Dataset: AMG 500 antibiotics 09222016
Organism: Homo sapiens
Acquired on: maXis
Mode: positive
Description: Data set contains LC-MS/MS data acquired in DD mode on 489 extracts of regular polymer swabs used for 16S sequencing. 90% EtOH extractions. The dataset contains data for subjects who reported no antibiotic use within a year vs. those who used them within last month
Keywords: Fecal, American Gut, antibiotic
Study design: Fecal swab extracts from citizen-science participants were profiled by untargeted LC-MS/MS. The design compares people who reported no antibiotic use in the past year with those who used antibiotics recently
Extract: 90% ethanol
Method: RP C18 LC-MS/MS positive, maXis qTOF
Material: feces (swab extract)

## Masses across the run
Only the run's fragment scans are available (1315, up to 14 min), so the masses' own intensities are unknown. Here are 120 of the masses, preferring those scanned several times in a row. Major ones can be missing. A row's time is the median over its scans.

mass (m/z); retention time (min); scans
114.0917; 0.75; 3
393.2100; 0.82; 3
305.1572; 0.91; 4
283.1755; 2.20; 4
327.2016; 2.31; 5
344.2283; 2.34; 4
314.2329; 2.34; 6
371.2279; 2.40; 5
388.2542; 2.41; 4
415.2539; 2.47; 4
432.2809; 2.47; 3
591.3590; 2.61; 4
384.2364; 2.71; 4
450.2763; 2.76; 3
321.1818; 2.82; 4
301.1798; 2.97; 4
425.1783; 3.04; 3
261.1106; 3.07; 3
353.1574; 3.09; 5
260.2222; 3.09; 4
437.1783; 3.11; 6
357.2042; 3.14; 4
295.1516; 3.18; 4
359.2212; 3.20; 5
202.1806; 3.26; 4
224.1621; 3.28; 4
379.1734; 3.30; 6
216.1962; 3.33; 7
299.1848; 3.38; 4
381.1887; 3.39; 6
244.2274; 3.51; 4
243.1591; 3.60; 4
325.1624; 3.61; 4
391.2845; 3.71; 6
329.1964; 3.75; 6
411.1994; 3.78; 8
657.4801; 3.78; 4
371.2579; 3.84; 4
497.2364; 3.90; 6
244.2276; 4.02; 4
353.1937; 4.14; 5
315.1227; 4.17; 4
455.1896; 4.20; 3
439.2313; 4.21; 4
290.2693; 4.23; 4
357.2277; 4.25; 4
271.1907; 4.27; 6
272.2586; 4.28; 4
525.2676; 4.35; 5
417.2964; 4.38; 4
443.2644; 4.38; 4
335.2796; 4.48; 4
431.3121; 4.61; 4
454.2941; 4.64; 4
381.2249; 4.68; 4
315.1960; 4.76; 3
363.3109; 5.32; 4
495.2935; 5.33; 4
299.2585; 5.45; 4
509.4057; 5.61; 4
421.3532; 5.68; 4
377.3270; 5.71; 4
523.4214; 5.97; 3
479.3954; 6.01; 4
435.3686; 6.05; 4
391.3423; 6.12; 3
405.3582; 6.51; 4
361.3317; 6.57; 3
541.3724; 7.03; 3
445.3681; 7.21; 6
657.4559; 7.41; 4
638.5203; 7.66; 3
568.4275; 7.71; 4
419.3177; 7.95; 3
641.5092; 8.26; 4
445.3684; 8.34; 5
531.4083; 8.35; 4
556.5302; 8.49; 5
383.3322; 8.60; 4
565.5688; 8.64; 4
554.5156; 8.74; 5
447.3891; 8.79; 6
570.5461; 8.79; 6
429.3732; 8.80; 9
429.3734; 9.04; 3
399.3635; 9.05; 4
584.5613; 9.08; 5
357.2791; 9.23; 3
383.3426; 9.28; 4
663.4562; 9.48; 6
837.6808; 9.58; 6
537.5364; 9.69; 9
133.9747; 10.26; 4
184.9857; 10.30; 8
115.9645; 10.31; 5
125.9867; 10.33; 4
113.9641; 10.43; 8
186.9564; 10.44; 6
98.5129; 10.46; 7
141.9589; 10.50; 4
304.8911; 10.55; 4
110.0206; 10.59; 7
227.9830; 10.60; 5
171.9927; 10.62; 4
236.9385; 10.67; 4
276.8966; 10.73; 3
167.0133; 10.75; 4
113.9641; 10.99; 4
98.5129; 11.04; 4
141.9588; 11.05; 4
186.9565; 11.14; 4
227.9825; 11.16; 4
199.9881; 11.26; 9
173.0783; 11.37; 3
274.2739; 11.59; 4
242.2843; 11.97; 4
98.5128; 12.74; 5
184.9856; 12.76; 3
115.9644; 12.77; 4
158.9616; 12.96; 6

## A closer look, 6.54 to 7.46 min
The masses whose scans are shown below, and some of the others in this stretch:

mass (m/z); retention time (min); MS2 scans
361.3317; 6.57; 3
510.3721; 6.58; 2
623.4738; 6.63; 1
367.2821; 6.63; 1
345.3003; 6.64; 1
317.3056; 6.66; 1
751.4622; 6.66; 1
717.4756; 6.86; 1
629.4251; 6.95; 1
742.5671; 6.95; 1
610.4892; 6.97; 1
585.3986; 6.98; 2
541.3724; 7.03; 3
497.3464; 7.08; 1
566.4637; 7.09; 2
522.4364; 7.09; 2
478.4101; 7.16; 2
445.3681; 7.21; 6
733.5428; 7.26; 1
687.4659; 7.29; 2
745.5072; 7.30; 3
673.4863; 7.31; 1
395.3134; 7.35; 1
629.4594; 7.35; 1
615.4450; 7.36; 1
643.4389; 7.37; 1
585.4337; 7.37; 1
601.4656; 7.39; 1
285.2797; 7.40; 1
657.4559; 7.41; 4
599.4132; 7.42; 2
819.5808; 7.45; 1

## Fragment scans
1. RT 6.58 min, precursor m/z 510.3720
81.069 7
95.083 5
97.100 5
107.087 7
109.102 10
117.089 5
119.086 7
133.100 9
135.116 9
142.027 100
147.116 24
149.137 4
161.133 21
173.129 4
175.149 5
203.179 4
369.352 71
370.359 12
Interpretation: Level 3: C29H52NO4P | [M+H]+ | CC(C)CCCC(C)C1CCC2C3CC=C4CC(OP(=O)(O)OCCN)CCC4(C)C3CCC12C or isomer.
Annotated peaks: 81.069 C6H9+ | 107.087 C8H11+ | 119.086 C9H11+ | 142.027 C2H9NO4P+ | 147.116 C11H15+ | 161.133 C12H17+ | 175.149 C13H19+ | 203.179 C15H23+ | 369.352 C27H45+

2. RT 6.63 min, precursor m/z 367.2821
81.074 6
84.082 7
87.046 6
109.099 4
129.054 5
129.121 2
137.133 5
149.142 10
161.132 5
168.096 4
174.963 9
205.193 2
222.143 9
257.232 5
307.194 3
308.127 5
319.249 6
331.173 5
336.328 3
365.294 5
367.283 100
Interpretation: Low-mass fragments fit 161.132 C12H17+, 137.133 C10H17+.

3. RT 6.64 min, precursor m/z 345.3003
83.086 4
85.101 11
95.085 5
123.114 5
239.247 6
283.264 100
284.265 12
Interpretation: Tentatively 2-(2-hydroxyethoxy)ethyl hexadecanoate, CCCCCCCCCCCCCCCC(=O)OCCOCCO or a related isomer (C20H40O4, [M+H]+). Likely class: Fatty Acyls.
Annotated peaks: 83.086 C6H11+ | 85.101 C6H13+ | 95.085 C7H11+ | 283.264 C18H35O2+ (C2H6O2 lost)

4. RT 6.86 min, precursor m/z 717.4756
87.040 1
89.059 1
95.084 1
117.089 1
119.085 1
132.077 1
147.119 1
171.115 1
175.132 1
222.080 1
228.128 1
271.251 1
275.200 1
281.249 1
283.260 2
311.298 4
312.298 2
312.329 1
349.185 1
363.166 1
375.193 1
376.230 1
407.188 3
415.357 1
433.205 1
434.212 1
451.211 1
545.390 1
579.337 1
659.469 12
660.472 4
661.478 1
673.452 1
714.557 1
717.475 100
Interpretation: [M+Na]+ of C36H70O12; probably CCCCCCCCCCCCCCCCCC(=O)OCCOCCOCCOCCOCCOCCOCCOCCOCC(=O)O or a near isomer.
Annotated peaks: 89.059 C4H9O2+ | 119.085 C9H11+ | 281.249 C18H33O2+ | 363.166 C16H27O9+ | 407.188 C16H32NaO10+ | 415.357 C26H48NaO2+ | 433.205 C18H34NaO10+ | 659.469 C34H68NaO10+ (C2H2O2 lost) | 717.475 precursor

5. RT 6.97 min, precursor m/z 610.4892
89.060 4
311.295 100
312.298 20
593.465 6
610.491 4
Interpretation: Tentatively CCCCCCCCCCCCCCCCCC(=O)OCCOCCOCCOCCOCCOCCOCCO or a related isomer (C32H64O9, [M+NH4]+). Likely class: Fatty Acyls.
Annotated peaks: 311.295 C20H39O2+ | 593.465 C32H65O9+ (NH3 lost) | 610.491 precursor

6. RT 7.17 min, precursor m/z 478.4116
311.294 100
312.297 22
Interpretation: The ion is C26H56NO6+. Much of the strong signal is not assigned to this ion.

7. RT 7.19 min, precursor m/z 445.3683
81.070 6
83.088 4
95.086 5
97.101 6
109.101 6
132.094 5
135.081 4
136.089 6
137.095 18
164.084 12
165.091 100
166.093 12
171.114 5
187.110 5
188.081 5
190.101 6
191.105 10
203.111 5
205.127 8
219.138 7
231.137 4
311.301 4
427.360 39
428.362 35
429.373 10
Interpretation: Likely formula C29H48O3 ([M+H]+, ion C29H49O3+). Likely class: Prenol lipids.
Annotated peaks: 81.070 C6H9+ | 95.086 C7H11+ | 97.101 C7H13+ | 109.101 C8H13+ | 135.081 C9H11O+ | 164.084 C10H12O2+• | 165.091 C10H13O2+ | 219.138 C14H19O2+ | 231.137 C15H19O2+ | 427.360 C29H47O2+ (H2O lost)
Candidates for C29H48O3 [M+H]+, with the chance of each: 0.04 Cc1c(C)c2c(c(C)c1O)CC(=O)C(C)(CCCC(C)CCCC(C)CCCC(C)C)O2 | 0.03 Cc1c(C)c2c(c(C)c1O)CCC(C)(CCCC(C)CCCC(C)CCCC(C)C=O)O2 (in silico) | 0.03 Cc1c(C)c2c(c(C)c1O)CCC(C)(CCCC(C)CCCC(C)CCCC1(C)CO1)O2 (in silico) | 0.90 something else

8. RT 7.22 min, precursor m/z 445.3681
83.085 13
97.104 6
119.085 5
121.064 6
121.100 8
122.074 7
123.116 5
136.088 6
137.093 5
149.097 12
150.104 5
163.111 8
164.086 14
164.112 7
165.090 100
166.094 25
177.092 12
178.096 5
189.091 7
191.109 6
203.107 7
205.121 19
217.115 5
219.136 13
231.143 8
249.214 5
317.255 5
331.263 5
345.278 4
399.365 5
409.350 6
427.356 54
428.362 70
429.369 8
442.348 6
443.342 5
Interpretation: Best ion formula, uncertain: C29H49O3+. This scan alone may not settle the call.
Annotated peaks: 83.085 C6H11+ | 119.085 C9H11+ | 163.111 C11H15O+ | 165.090 C10H13O2+ | 177.092 C11H13O2+ | 189.091 C12H13O2+ | 203.107 C13H15O2+ | 331.263 C22H35O2+ | 345.278 C23H37O2+ | 399.365 C28H47O+ (CH2O2 lost) | 409.350 C29H45O+ (2 H2O lost) | 427.356 C29H47O2+ (H2O lost)

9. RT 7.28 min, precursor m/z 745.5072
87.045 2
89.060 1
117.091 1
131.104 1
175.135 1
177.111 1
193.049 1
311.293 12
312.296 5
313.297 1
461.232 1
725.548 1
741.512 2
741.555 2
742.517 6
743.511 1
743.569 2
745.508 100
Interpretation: [M+Na]+ of C38H74O12; probably CCCCCCCCCCCCCCCCCC(=O)OCCOCCOCCOCCOCCOCCOCCOCCOCCOC(C)=O or a near isomer.

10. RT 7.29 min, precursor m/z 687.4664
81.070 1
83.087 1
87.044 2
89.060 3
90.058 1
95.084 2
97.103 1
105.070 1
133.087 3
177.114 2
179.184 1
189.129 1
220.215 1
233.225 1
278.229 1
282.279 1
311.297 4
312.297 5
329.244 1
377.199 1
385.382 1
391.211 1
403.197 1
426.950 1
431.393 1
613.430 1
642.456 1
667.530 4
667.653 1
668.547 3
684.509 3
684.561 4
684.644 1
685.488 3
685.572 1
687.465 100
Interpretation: Low-mass fragments fit 133.087 C6H13O3+, 105.070 C8H9+, 89.060 C4H9O2+, 87.044 C4H7O2+, 81.070 C6H9+. Possible markers: 133.087 (polyethylene glycol unit), 89.060 (polyethylene glycol unit).

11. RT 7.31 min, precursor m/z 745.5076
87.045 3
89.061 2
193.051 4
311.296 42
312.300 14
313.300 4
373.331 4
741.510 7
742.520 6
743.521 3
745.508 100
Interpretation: [M+Na]+ of C38H74O12; probably CCCCCCCCCCCCCCCCCC(=O)OCCOCCOCCOCCOCCOCCOCCOCCOCCOC(C)=O or a near isomer.
Annotated peaks: 87.045 C4H7O2+ | 193.051 C10H9O4+ | 311.296 C20H39O2+ | 373.331 C22H45O4+ | 745.508 precursor

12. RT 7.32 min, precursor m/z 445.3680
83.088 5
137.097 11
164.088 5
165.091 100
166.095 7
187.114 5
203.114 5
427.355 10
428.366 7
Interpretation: The ion is C29H49O3+. Likely class: Prenol lipids. This scan alone may not settle the call.
Annotated peaks: 137.097 C9H13O+ | 165.091 C10H13O2+
Candidates for C29H48O3 [M+H]+, with the chance of each: 0.08 Cc1c(C)c2c(c(C)c1O)CC(=O)C(C)(CCCC(C)CCCC(C)CCCC(C)C)O2 | 0.06 Cc1c(C)c2c(c(C)c1O)CCC(C)(CCCC(C)CCCC(C)CCCC1(C)CO1)O2 (in silico) | 0.03 Cc1c(C)c2c(c(C)c1O)CCC(C)(CCCC(C)CCCC(C)CCC1OC1(C)C)O2 (in silico) | 0.83 something else

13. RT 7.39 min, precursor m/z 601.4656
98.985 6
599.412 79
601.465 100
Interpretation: Best ion formula, uncertain: C32H66NaO8+. Another ion of the same compound would help confirm this.

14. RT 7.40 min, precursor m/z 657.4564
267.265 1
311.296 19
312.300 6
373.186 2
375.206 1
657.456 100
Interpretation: Tentatively CCCCCCCCCCCCCCCCCC(=O)OCCOCCOCCOCCOCCOCCOCCOC(C)=O or a related isomer (C34H66O10, [M+Na]+). Likely class: Fatty Acyls.
Annotated peaks: 311.296 C20H39O2+ | 373.186 C16H30NaO8+ | 657.456 precursor

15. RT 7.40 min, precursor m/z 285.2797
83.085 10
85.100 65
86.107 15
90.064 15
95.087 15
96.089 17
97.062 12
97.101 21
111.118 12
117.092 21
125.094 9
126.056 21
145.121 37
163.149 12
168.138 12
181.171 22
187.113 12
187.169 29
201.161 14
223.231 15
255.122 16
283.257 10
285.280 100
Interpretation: A weak lead: FA 18:0, C18H36O2, [M+H]+.

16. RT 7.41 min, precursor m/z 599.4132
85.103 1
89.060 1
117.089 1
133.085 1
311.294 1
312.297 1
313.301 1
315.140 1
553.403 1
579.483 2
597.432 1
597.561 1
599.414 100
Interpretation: Best ion formula, uncertain: C33H59O9+.

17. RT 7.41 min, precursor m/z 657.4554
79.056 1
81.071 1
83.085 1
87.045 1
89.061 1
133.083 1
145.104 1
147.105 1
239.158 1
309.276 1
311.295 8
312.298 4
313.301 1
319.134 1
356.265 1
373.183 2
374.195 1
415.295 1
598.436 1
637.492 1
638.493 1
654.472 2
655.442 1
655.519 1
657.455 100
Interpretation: Tentatively CCCCCCCCCCCCCCCCCC(=O)OCCOCCOCCOCCOCCOCCOCCOC(C)=O or a related isomer (C34H66O10, [M+Na]+). Likely class: Fatty Acyls.
Annotated peaks: 81.071 C6H9+ | 87.045 C4H7O2+ | 309.276 C18H38NaO2+ | 311.295 C20H39O2+ | 373.183 C16H30NaO8+ | 657.455 precursor

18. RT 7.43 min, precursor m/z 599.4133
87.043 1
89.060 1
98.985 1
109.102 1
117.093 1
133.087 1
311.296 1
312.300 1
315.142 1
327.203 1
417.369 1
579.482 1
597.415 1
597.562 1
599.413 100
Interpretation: Best ion formula, uncertain: C33H59O9+. This scan alone may not settle the call.

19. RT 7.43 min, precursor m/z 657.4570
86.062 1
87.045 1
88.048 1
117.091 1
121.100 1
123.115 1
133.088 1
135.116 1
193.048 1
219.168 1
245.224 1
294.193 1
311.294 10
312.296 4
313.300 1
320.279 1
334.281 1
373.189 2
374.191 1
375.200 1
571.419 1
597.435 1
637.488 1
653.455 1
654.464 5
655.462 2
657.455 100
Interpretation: Likely formula C34H66O10 ([M+Na]+, ion C34H66NaO10+).

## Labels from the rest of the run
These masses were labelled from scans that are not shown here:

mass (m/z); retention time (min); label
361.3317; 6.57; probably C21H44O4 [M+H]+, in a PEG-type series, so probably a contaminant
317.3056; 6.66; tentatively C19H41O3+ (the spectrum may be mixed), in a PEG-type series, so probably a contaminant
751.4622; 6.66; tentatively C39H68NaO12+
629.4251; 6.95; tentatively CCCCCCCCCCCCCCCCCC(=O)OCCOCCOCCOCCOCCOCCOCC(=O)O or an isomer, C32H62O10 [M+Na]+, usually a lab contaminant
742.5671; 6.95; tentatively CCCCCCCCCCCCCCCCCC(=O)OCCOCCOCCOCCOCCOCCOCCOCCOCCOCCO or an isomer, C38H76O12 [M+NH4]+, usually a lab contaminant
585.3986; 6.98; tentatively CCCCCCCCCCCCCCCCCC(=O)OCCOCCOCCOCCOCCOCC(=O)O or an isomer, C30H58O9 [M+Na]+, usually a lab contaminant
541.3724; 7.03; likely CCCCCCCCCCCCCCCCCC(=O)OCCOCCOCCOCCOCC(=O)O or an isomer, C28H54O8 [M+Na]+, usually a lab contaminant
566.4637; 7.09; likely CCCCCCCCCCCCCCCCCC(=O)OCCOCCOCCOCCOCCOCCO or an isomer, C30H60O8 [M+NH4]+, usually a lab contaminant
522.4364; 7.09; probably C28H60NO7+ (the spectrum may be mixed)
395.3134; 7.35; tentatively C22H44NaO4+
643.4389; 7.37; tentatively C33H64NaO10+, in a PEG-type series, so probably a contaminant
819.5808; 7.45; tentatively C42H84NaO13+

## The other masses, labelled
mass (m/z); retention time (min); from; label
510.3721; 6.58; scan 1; tentatively CC(C)CCCC(C)C1CCC2C3CC=C4CC(OP(=O)(O)OCCN)CCC4(C)C3CCC12C or an isomer, C29H52NO4P [M+H]+
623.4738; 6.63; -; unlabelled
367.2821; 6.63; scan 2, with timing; probably [M+Na]+ of the molecule that gives 345.3003 (tentatively 2-(2-hydroxyethoxy)ethyl hexadecanoate or an isomer), usually a lab contaminant
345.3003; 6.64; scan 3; tentatively 2-(2-hydroxyethoxy)ethyl hexadecanoate or an isomer, C20H40O4 [M+H]+, usually a lab contaminant
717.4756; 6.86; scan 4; likely CCCCCCCCCCCCCCCCCC(=O)OCCOCCOCCOCCOCCOCCOCCOCCOCC(=O)O or an isomer, C36H70O12 [M+Na]+, usually a lab contaminant
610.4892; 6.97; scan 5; tentatively CCCCCCCCCCCCCCCCCC(=O)OCCOCCOCCOCCOCCOCCOCCO or an isomer, C32H64O9 [M+NH4]+, usually a lab contaminant
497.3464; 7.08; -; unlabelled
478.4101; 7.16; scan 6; probably C26H56NO6+ (the spectrum may be mixed)
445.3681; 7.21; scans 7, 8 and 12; probably C29H48O3 [M+H]+
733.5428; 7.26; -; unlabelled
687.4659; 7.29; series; likely a PEG-type polymer or detergent, in a series with steps of C2H4O
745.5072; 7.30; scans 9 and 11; likely CCCCCCCCCCCCCCCCCC(=O)OCCOCCOCCOCCOCCOCCOCCOCCOCCOC(C)=O or an isomer, C38H74O12 [M+Na]+, usually a lab contaminant
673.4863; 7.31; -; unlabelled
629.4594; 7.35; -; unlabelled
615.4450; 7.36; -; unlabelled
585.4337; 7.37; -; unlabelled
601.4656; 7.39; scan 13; tentatively C32H66NaO8+
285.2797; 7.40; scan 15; tentatively FA 18:0, C18H36O2 [M+H]+
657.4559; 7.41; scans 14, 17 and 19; tentatively CCCCCCCCCCCCCCCCCC(=O)OCCOCCOCCOCCOCCOCCOCCOC(C)=O or an isomer, C34H66O10 [M+Na]+, usually a lab contaminant
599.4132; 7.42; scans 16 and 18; tentatively C33H59O9+, in a PEG-type series, so probably a contaminant

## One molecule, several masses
- At 6.64 min, 2 masses probably come from one molecule, tentatively 2-(2-hydroxyethoxy)ethyl hexadecanoate or an isomer (C20H40O4), usually a lab contaminant: 345.3003 [M+H]+ and 367.2821 [M+Na]+.